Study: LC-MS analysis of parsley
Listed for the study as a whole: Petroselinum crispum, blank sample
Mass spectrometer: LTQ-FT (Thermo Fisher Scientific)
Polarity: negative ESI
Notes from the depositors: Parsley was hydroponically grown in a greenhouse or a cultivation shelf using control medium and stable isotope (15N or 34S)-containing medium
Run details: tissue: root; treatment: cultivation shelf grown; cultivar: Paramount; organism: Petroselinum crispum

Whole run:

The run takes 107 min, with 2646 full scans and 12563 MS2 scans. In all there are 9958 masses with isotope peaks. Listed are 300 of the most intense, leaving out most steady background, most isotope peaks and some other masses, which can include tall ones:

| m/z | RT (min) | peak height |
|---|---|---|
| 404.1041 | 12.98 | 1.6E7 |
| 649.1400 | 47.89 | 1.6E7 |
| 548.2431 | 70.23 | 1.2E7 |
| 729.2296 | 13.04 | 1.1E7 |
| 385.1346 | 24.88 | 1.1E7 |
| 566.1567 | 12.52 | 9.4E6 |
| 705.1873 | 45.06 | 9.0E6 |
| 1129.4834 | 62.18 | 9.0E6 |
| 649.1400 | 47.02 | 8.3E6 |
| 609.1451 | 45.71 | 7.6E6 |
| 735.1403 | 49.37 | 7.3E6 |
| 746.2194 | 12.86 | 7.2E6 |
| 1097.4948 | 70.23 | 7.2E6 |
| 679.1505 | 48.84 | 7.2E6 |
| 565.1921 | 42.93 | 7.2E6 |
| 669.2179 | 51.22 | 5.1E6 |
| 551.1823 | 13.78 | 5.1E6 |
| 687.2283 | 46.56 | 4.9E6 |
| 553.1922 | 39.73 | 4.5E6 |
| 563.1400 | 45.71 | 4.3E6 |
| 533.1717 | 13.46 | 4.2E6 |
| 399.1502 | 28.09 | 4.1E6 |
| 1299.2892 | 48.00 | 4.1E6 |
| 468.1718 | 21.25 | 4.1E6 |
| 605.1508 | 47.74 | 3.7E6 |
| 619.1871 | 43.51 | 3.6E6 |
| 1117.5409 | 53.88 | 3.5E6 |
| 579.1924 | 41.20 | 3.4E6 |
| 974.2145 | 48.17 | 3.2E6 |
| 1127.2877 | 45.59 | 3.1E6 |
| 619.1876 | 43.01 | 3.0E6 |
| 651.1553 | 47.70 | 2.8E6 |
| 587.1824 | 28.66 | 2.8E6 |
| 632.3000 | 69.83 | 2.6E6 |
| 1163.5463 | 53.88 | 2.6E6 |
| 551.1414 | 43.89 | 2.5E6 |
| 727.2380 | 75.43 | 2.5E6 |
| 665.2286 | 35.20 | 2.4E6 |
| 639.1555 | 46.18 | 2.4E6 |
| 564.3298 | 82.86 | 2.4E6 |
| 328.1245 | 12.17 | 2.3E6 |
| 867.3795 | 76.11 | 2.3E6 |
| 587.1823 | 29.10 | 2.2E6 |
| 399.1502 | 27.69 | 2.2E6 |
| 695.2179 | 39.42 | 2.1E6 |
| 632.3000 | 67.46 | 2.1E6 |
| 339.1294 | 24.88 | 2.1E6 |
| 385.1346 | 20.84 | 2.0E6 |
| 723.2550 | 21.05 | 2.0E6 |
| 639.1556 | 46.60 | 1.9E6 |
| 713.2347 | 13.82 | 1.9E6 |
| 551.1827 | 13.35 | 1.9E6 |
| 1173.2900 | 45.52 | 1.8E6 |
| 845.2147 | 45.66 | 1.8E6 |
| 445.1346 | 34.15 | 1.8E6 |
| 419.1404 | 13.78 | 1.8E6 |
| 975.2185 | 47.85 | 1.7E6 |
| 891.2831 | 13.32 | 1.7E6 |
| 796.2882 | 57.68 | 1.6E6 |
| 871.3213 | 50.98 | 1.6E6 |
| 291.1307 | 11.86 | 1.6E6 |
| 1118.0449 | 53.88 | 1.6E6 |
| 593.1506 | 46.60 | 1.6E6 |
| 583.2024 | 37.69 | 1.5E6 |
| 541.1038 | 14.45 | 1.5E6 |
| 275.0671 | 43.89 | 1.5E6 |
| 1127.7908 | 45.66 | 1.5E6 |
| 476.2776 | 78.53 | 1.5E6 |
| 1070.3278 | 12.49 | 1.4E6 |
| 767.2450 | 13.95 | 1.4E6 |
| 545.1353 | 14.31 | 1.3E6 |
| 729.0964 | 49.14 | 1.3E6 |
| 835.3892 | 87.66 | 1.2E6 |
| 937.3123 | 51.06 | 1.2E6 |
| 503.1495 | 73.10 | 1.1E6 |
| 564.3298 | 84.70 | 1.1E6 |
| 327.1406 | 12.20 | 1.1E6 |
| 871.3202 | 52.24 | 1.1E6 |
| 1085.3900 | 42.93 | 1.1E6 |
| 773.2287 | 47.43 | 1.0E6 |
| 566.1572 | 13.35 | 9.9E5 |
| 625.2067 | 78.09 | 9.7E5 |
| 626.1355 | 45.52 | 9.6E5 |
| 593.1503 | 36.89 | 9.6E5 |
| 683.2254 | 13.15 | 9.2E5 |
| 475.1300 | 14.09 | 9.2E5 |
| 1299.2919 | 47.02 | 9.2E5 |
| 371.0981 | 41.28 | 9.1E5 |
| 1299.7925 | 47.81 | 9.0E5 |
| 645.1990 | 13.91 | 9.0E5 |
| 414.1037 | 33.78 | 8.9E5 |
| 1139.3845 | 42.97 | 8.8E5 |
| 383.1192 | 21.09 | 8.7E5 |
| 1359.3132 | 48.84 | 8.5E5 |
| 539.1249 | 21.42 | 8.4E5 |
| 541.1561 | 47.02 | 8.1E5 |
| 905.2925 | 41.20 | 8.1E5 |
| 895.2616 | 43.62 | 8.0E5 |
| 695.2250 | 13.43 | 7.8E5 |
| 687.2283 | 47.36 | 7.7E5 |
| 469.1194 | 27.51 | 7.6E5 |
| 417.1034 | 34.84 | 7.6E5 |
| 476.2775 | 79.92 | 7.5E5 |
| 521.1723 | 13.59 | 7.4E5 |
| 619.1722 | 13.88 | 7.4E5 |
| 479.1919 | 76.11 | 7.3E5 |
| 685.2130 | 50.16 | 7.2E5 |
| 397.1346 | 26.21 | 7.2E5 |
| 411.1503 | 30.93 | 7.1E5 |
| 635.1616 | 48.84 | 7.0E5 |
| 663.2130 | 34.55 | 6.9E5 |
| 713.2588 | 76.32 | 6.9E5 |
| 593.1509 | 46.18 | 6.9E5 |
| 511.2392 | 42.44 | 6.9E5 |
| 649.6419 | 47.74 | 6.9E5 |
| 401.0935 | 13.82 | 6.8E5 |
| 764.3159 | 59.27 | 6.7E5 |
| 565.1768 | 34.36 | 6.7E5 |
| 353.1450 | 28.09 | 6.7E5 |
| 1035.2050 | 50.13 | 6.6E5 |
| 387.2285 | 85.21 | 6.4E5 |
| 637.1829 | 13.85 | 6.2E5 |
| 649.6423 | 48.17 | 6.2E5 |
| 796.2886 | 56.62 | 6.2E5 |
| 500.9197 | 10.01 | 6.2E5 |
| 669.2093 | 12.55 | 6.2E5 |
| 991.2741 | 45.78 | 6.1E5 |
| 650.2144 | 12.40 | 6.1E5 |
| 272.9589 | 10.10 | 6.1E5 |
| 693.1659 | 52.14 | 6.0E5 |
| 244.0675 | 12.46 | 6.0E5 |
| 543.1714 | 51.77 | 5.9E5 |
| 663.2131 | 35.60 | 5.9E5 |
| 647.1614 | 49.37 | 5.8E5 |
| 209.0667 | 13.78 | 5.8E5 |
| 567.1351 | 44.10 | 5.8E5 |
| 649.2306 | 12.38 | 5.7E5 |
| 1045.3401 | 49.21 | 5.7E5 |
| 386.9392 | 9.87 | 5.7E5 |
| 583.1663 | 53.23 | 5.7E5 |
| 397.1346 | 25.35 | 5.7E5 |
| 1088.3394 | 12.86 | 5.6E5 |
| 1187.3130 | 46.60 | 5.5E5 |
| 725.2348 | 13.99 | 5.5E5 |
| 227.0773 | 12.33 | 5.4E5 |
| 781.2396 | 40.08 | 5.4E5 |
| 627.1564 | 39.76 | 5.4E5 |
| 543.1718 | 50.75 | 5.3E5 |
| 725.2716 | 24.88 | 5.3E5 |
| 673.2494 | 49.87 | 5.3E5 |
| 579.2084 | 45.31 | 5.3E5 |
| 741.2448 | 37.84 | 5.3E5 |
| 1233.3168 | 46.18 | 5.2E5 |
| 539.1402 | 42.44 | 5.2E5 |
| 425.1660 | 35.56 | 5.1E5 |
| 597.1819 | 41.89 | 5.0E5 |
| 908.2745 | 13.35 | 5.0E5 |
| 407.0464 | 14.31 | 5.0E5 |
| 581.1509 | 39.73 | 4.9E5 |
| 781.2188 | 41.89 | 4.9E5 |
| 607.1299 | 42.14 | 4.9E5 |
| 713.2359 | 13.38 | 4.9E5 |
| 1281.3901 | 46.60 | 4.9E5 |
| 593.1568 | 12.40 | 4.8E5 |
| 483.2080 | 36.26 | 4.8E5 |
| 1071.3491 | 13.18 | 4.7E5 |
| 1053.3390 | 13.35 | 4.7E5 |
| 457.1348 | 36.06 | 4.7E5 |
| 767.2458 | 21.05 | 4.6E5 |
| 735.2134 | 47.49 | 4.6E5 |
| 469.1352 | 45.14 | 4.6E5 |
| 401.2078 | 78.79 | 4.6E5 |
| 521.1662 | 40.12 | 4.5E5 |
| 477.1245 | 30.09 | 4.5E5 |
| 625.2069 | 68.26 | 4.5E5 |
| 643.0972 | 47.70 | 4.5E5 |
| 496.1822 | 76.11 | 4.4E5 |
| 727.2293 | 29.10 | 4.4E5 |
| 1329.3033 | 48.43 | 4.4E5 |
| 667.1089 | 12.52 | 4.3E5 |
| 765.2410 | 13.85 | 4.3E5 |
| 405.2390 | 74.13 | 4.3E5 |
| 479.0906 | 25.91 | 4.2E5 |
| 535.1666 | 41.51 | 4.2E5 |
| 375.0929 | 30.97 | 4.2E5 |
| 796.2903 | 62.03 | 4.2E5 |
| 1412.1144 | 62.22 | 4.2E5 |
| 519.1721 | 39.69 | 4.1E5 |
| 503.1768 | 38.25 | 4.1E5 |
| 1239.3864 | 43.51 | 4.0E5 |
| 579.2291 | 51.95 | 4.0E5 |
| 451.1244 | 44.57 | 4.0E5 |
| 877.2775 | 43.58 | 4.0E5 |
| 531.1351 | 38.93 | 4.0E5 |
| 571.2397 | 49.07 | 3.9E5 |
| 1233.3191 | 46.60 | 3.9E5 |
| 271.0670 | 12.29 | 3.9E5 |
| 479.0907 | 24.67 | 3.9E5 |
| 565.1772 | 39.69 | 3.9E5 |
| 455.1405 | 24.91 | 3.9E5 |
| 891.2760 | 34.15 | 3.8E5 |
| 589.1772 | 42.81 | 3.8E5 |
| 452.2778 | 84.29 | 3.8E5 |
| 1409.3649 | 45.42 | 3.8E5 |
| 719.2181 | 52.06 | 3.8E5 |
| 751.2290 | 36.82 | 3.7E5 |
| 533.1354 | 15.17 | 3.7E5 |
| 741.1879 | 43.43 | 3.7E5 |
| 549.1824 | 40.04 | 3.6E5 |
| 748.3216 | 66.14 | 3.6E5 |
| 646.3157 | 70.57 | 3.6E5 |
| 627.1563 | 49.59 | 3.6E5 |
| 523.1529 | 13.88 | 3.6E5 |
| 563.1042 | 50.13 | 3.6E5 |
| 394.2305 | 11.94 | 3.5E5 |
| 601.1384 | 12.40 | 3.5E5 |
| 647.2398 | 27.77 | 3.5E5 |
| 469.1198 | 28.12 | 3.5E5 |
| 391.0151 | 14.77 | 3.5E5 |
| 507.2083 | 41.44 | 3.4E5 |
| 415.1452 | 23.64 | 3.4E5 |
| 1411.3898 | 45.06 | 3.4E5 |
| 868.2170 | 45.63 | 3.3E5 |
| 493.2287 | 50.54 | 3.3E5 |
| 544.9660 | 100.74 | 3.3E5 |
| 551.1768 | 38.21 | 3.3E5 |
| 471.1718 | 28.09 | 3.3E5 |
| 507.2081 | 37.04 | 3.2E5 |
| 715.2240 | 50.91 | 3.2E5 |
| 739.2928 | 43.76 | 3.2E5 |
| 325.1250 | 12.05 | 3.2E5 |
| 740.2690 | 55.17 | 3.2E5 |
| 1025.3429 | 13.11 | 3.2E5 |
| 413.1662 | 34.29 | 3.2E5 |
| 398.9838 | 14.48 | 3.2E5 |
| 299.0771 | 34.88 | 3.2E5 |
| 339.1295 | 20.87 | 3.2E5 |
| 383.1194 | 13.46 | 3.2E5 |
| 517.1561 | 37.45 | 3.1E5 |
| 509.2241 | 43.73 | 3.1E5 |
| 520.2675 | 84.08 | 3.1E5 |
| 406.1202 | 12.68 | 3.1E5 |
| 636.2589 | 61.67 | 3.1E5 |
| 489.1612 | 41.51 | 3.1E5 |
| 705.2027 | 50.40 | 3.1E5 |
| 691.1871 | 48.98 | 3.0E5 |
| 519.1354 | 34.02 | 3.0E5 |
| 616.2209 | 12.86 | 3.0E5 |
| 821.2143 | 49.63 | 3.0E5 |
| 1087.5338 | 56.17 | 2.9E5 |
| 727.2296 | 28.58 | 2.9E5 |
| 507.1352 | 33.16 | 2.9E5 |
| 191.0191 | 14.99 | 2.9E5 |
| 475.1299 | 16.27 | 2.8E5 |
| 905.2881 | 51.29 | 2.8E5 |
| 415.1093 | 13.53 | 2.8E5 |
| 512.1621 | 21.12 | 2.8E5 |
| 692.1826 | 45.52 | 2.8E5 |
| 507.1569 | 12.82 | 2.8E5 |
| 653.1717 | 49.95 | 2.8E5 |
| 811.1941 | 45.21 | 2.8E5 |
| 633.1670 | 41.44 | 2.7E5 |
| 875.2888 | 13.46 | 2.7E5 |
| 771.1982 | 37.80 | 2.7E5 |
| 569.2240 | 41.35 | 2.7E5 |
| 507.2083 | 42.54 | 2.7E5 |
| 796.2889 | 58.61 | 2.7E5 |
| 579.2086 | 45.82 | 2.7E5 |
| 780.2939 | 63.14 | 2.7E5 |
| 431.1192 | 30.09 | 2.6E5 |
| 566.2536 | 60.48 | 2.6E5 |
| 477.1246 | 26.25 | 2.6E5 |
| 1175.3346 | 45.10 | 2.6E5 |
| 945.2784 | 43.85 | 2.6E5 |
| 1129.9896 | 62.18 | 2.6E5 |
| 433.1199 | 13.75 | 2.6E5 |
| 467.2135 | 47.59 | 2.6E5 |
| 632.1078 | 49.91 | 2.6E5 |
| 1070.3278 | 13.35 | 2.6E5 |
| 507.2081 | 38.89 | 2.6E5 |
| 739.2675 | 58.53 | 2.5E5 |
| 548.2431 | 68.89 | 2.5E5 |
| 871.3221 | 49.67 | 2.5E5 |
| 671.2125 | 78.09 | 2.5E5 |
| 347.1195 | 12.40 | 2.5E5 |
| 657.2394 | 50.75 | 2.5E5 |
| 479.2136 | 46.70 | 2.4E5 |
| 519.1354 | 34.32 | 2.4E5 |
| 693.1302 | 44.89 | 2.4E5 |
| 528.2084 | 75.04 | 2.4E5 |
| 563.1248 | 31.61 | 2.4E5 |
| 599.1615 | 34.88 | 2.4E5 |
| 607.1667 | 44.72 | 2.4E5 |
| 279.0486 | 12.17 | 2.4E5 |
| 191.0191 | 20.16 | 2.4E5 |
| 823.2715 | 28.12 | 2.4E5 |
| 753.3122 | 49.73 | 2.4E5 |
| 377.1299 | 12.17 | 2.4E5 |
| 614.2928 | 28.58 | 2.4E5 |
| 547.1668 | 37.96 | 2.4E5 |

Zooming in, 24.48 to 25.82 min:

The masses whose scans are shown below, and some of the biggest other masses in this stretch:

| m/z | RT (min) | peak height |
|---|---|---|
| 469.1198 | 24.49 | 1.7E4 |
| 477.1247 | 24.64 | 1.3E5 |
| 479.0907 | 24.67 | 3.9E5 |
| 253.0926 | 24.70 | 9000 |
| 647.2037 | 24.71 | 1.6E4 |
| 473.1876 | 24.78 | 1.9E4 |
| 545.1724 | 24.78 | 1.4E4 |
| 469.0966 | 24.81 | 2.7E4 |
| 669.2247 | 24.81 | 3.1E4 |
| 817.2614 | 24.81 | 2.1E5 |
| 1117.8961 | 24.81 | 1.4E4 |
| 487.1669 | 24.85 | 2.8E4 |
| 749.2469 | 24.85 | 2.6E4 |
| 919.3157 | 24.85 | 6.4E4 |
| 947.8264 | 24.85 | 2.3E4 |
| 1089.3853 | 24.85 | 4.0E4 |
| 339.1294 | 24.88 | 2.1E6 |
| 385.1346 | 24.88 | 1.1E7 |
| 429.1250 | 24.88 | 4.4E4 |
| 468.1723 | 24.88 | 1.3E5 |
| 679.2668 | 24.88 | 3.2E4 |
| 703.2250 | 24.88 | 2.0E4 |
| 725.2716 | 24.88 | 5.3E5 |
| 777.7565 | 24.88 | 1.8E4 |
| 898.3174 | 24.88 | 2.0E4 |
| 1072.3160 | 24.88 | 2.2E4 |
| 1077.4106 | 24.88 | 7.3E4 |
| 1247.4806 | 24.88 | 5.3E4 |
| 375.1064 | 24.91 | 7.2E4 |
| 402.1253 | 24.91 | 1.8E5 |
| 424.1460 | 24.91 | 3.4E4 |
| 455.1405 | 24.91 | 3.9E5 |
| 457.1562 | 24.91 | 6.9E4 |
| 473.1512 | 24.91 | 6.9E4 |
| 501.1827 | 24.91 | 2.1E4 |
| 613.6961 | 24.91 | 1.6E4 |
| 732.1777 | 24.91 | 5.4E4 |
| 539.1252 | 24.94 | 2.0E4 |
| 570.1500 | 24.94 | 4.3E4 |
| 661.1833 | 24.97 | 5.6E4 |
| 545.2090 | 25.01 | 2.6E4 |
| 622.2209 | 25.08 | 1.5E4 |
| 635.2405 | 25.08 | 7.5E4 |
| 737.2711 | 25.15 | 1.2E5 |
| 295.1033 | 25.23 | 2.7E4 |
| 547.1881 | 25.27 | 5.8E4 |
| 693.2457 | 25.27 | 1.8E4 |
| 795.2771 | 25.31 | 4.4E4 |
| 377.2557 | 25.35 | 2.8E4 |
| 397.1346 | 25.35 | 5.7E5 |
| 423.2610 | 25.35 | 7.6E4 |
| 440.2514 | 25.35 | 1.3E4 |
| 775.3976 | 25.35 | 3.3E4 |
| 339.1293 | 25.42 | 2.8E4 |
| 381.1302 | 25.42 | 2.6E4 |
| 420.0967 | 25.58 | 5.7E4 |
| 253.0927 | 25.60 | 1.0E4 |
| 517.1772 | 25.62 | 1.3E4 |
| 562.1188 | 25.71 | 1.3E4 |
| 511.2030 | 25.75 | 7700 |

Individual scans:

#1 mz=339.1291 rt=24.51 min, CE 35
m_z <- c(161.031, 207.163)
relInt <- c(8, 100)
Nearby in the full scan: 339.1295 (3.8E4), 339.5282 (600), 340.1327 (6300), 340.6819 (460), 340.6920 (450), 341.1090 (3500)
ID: The ion is C13H23O10-. This scan alone may not settle the call. Much of the strong signal is not assigned to this ion.

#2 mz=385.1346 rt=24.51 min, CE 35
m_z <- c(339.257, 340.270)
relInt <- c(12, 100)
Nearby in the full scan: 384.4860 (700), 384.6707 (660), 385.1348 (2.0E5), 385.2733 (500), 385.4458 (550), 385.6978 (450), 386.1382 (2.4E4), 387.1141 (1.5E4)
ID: Appears at about the same time as scan 1, and the two masses fit one molecule, C13H24O10, as [M-H]- there and [M+HCOO]- here. So this ion is probably C14H25O12-.

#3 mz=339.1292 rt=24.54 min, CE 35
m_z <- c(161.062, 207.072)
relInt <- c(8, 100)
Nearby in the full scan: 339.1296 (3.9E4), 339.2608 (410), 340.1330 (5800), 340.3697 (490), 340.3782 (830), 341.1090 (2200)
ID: The ion is C13H23O10-. This scan alone may not settle the call.

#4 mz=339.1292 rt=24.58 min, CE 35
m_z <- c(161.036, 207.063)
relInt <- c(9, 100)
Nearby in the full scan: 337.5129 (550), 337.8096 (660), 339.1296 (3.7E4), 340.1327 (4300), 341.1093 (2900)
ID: The ion is C13H23O10-. This scan alone may not settle the call. Much of the strong signal is not assigned to this ion.

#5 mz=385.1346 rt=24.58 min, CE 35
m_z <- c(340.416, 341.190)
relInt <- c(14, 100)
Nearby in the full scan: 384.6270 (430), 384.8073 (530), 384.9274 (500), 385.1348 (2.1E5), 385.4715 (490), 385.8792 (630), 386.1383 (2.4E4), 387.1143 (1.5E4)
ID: Comes out with scan 1, and together they fit one molecule, C13H24O10, as [M-H]- there and [M+HCOO]- here. That would make the ion C14H25O12-.

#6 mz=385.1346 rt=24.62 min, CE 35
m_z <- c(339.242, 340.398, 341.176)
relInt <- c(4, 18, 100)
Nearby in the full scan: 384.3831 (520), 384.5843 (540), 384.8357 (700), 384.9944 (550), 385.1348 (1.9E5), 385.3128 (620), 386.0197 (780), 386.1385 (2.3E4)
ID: Comes out with scan 1, and the two masses fit one molecule, C13H24O10, as [M-H]- there and [M+HCOO]- here. So this ion is probably C14H25O12-.

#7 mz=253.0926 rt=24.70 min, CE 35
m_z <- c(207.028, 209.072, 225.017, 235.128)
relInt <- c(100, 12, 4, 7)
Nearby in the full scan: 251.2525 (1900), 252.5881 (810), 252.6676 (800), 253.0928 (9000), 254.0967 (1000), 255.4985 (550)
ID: Tentative composition C9H17O8-. This scan alone may not settle the call. Much of the strong signal is not assigned to this ion.

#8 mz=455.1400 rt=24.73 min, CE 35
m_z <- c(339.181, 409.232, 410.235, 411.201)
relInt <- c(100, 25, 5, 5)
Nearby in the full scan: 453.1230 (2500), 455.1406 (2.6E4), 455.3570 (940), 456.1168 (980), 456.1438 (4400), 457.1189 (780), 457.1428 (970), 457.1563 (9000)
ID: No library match. Tentative formulas, best first: C20H28N2O6PS-, score 0.19.

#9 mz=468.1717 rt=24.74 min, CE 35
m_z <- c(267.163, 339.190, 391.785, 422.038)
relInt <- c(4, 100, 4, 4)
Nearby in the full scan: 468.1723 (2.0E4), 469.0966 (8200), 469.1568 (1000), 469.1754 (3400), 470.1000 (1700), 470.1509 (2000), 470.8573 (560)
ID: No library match. Tentative formulas, best first: C18H30NO13-, score 0.46.

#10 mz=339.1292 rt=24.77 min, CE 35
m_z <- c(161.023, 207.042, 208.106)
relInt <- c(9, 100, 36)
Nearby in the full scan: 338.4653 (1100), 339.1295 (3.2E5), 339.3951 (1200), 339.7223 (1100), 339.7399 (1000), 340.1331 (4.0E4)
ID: The ion is C13H23O10-. This scan alone may not settle the call. Much of the strong signal is not assigned to this ion.

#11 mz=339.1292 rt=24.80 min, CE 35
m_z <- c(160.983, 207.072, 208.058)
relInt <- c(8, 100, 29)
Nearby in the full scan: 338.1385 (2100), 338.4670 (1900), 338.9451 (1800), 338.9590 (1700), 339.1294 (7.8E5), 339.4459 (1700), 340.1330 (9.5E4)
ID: The ion is C13H23O10-. This scan alone may not settle the call.

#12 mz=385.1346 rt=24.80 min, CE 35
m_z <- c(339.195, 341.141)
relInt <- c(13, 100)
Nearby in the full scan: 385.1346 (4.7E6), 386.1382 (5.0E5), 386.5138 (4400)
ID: This mass peaks at the same time as that of scan 1, and together they fit one molecule, C13H24O10, as [M-H]- there and [M+HCOO]- here. So this ion is probably C14H25O12-.

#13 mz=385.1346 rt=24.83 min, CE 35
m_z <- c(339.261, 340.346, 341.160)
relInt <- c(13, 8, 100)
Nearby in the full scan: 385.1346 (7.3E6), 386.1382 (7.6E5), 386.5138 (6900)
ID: This mass peaks at the same time as that of scan 1, and the two masses fit one molecule, C13H24O10, as [M-H]- there and [M+HCOO]- here. So this ion is probably C14H25O12-.

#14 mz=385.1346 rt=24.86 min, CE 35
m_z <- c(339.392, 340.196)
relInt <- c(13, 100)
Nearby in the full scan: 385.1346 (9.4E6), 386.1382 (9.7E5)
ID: This mass peaks at the same time as that of scan 1, and the two masses fit one molecule, C13H24O10, as [M-H]- there and [M+HCOO]- here. The ion is then C14H25O12-.

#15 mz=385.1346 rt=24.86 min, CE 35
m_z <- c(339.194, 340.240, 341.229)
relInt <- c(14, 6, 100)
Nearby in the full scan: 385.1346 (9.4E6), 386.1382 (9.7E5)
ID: This mass peaks at the same time as that of scan 1, and together they fit one molecule, C13H24O10, as [M-H]- there and [M+HCOO]- here. So this ion is probably C14H25O12-.

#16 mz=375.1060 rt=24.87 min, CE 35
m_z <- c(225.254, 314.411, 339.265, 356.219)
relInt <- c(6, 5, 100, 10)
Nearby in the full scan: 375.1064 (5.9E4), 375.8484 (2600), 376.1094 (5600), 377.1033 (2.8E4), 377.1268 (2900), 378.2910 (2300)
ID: This mass peaks at the same time as that of scan 1, and together they fit one molecule, C13H24O10, as [M-H]- there and [M+Cl]- here. The ion is then C13H24ClO10-.

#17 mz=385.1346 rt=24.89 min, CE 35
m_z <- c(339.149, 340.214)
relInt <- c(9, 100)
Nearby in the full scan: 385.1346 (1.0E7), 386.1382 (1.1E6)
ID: This mass peaks at the same time as that of scan 1, and the two masses fit one molecule, C13H24O10, as [M-H]- there and [M+HCOO]- here. The ion is then C14H25O12-.

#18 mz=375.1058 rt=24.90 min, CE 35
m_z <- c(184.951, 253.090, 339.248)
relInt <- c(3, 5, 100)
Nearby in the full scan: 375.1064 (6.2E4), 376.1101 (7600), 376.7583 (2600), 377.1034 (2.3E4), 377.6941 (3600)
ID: This mass peaks at the same time as that of scan 1, and together they fit one molecule, C13H24O10, as [M-H]- there and [M+Cl]- here. The ion is then C13H24ClO10-.

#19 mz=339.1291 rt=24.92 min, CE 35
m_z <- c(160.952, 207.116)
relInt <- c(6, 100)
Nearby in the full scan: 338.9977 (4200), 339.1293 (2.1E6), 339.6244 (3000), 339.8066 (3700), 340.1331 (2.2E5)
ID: The ion is C13H23O10-. This scan alone may not settle the call. Much of the strong signal is not assigned to this ion.

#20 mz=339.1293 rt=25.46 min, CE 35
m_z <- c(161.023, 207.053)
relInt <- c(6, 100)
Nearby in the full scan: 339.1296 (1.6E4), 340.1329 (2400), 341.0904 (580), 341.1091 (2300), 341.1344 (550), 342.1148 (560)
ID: The ion is C13H23O10-. This scan alone may not settle the call.

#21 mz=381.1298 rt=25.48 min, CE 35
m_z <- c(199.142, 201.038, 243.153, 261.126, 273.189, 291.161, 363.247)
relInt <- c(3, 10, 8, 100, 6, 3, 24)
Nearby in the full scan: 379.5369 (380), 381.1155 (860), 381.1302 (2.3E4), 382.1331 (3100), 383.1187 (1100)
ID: The ion is C17H21N2O8-. This scan alone may not settle the call.

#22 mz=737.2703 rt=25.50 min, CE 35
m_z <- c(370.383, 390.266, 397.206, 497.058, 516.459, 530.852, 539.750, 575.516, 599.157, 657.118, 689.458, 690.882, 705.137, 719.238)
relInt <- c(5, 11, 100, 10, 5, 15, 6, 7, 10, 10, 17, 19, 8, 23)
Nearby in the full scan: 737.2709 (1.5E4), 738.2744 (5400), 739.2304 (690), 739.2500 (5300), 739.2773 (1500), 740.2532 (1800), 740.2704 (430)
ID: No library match. Tentative formulas, best first: C41H41N2O11-, score 0.14.

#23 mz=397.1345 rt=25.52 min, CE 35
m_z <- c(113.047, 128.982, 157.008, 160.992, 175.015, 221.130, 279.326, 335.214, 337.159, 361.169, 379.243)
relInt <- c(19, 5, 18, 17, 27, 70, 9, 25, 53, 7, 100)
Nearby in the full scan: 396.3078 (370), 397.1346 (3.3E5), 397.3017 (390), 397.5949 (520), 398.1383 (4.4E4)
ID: The ion is C15H25O12-. This scan alone may not settle the call. Much of the strong signal is not assigned to this ion.

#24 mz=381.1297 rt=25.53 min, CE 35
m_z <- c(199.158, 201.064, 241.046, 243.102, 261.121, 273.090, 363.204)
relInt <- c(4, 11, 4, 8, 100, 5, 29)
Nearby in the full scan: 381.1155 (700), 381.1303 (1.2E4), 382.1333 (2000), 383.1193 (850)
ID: The ion is C17H21N2O8-. This scan alone may not settle the call.

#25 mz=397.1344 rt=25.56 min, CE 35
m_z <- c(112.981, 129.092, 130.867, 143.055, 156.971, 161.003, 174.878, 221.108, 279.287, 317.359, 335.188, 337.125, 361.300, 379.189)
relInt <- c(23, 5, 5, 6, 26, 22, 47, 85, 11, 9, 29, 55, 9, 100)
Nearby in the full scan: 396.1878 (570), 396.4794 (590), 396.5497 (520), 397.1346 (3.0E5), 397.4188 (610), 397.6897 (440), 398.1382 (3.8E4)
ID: The ion is C15H25O12-. This scan alone may not settle the call. Much of the strong signal is not assigned to this ion.

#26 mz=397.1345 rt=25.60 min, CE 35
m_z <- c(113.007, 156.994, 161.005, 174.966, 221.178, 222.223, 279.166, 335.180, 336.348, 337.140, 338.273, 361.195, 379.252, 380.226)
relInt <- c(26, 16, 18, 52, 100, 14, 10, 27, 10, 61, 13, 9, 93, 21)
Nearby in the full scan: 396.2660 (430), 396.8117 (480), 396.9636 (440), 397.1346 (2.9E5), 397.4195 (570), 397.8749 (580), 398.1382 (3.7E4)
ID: The ion is C15H25O12-. This scan alone may not settle the call. Much of the strong signal is not assigned to this ion.

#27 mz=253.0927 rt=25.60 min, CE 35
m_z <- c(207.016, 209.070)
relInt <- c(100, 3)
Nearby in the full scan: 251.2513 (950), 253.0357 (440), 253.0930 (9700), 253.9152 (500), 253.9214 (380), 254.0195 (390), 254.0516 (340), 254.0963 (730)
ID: The ion is C9H17O8-. This scan alone may not settle the call. Much of the strong signal is not assigned to this ion.

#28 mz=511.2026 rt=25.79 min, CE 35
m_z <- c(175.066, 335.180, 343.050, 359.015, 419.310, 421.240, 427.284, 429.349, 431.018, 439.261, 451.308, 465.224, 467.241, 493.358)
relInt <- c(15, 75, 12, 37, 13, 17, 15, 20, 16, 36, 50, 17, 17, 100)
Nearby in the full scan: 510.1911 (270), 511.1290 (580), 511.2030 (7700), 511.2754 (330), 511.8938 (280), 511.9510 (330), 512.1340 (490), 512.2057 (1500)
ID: Tentative composition C21H35O14-. Much of the strong signal is not assigned to this ion.

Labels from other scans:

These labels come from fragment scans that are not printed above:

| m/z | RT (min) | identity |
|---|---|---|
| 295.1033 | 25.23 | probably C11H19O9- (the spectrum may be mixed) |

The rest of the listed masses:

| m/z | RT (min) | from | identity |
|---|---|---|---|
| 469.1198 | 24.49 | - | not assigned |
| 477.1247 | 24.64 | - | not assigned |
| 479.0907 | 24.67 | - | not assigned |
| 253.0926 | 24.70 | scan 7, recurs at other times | tentatively C9H17O8- (the spectrum may be mixed) (perhaps background, or a peak's tail) |
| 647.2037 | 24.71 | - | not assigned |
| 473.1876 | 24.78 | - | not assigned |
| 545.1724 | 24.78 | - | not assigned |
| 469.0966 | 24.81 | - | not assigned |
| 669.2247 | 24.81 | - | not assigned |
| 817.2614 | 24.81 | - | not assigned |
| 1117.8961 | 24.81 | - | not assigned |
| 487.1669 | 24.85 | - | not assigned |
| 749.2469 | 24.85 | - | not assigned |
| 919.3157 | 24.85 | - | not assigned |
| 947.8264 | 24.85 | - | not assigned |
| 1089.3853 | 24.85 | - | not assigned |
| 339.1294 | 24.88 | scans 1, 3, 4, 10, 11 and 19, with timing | probably [M-H]- of the molecule that gives 385.1346 (C13H24O10) |
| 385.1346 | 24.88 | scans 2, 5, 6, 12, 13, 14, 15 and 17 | probably C14H25O12- (the spectrum may be mixed), which with 339.1294, 375.1064, 402.1253 and 679.2668 fits [M+HCOO]- of C13H24O10 |
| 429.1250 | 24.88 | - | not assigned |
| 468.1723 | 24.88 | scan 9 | not assigned |
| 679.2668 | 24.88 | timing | probably [2M-H]- of the molecule that gives 385.1346 (C13H24O10) |
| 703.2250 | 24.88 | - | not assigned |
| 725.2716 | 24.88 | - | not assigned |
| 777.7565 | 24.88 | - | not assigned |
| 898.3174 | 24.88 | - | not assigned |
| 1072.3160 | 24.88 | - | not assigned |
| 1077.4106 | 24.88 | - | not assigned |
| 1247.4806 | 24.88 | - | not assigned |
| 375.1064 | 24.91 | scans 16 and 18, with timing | probably [M+Cl]- of the molecule that gives 385.1346 (C13H24O10) |
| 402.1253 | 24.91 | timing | probably [M+NO3]- of the molecule that gives 385.1346 (C13H24O10) |
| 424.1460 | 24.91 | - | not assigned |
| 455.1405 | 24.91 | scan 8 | not assigned |
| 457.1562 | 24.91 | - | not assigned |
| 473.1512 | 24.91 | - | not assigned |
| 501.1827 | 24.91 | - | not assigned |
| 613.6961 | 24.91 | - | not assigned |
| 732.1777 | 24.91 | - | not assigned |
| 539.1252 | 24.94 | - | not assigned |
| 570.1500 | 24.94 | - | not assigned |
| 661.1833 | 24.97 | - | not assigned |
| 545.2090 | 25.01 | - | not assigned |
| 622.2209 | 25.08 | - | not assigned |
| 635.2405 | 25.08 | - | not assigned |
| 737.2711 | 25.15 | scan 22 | not assigned |
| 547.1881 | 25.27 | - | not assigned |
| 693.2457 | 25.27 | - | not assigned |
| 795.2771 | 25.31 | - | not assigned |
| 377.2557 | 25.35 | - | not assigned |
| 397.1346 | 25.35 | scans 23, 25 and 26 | probably C15H25O12- (the spectrum may be mixed) |
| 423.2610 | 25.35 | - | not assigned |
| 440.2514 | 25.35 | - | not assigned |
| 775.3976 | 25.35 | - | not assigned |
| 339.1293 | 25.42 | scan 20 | probably C13H23O10- |
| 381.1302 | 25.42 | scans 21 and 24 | probably C17H21N2O8- |
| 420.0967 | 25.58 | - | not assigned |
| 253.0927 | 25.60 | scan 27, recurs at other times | probably C9H17O8- (the spectrum may be mixed) (perhaps background, or a peak's tail) |
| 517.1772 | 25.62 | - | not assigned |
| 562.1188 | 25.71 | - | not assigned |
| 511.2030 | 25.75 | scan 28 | tentatively C21H35O14- (the spectrum may be mixed) |

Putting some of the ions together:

- At 24.88 min, 5 masses probably come from one molecule, C13H24O10: 385.1346 [M+HCOO]-, 339.1294 [M-H]-, 375.1064 [M+Cl]-, 402.1253 [M+NO3]- and 679.2668 [2M-H]-.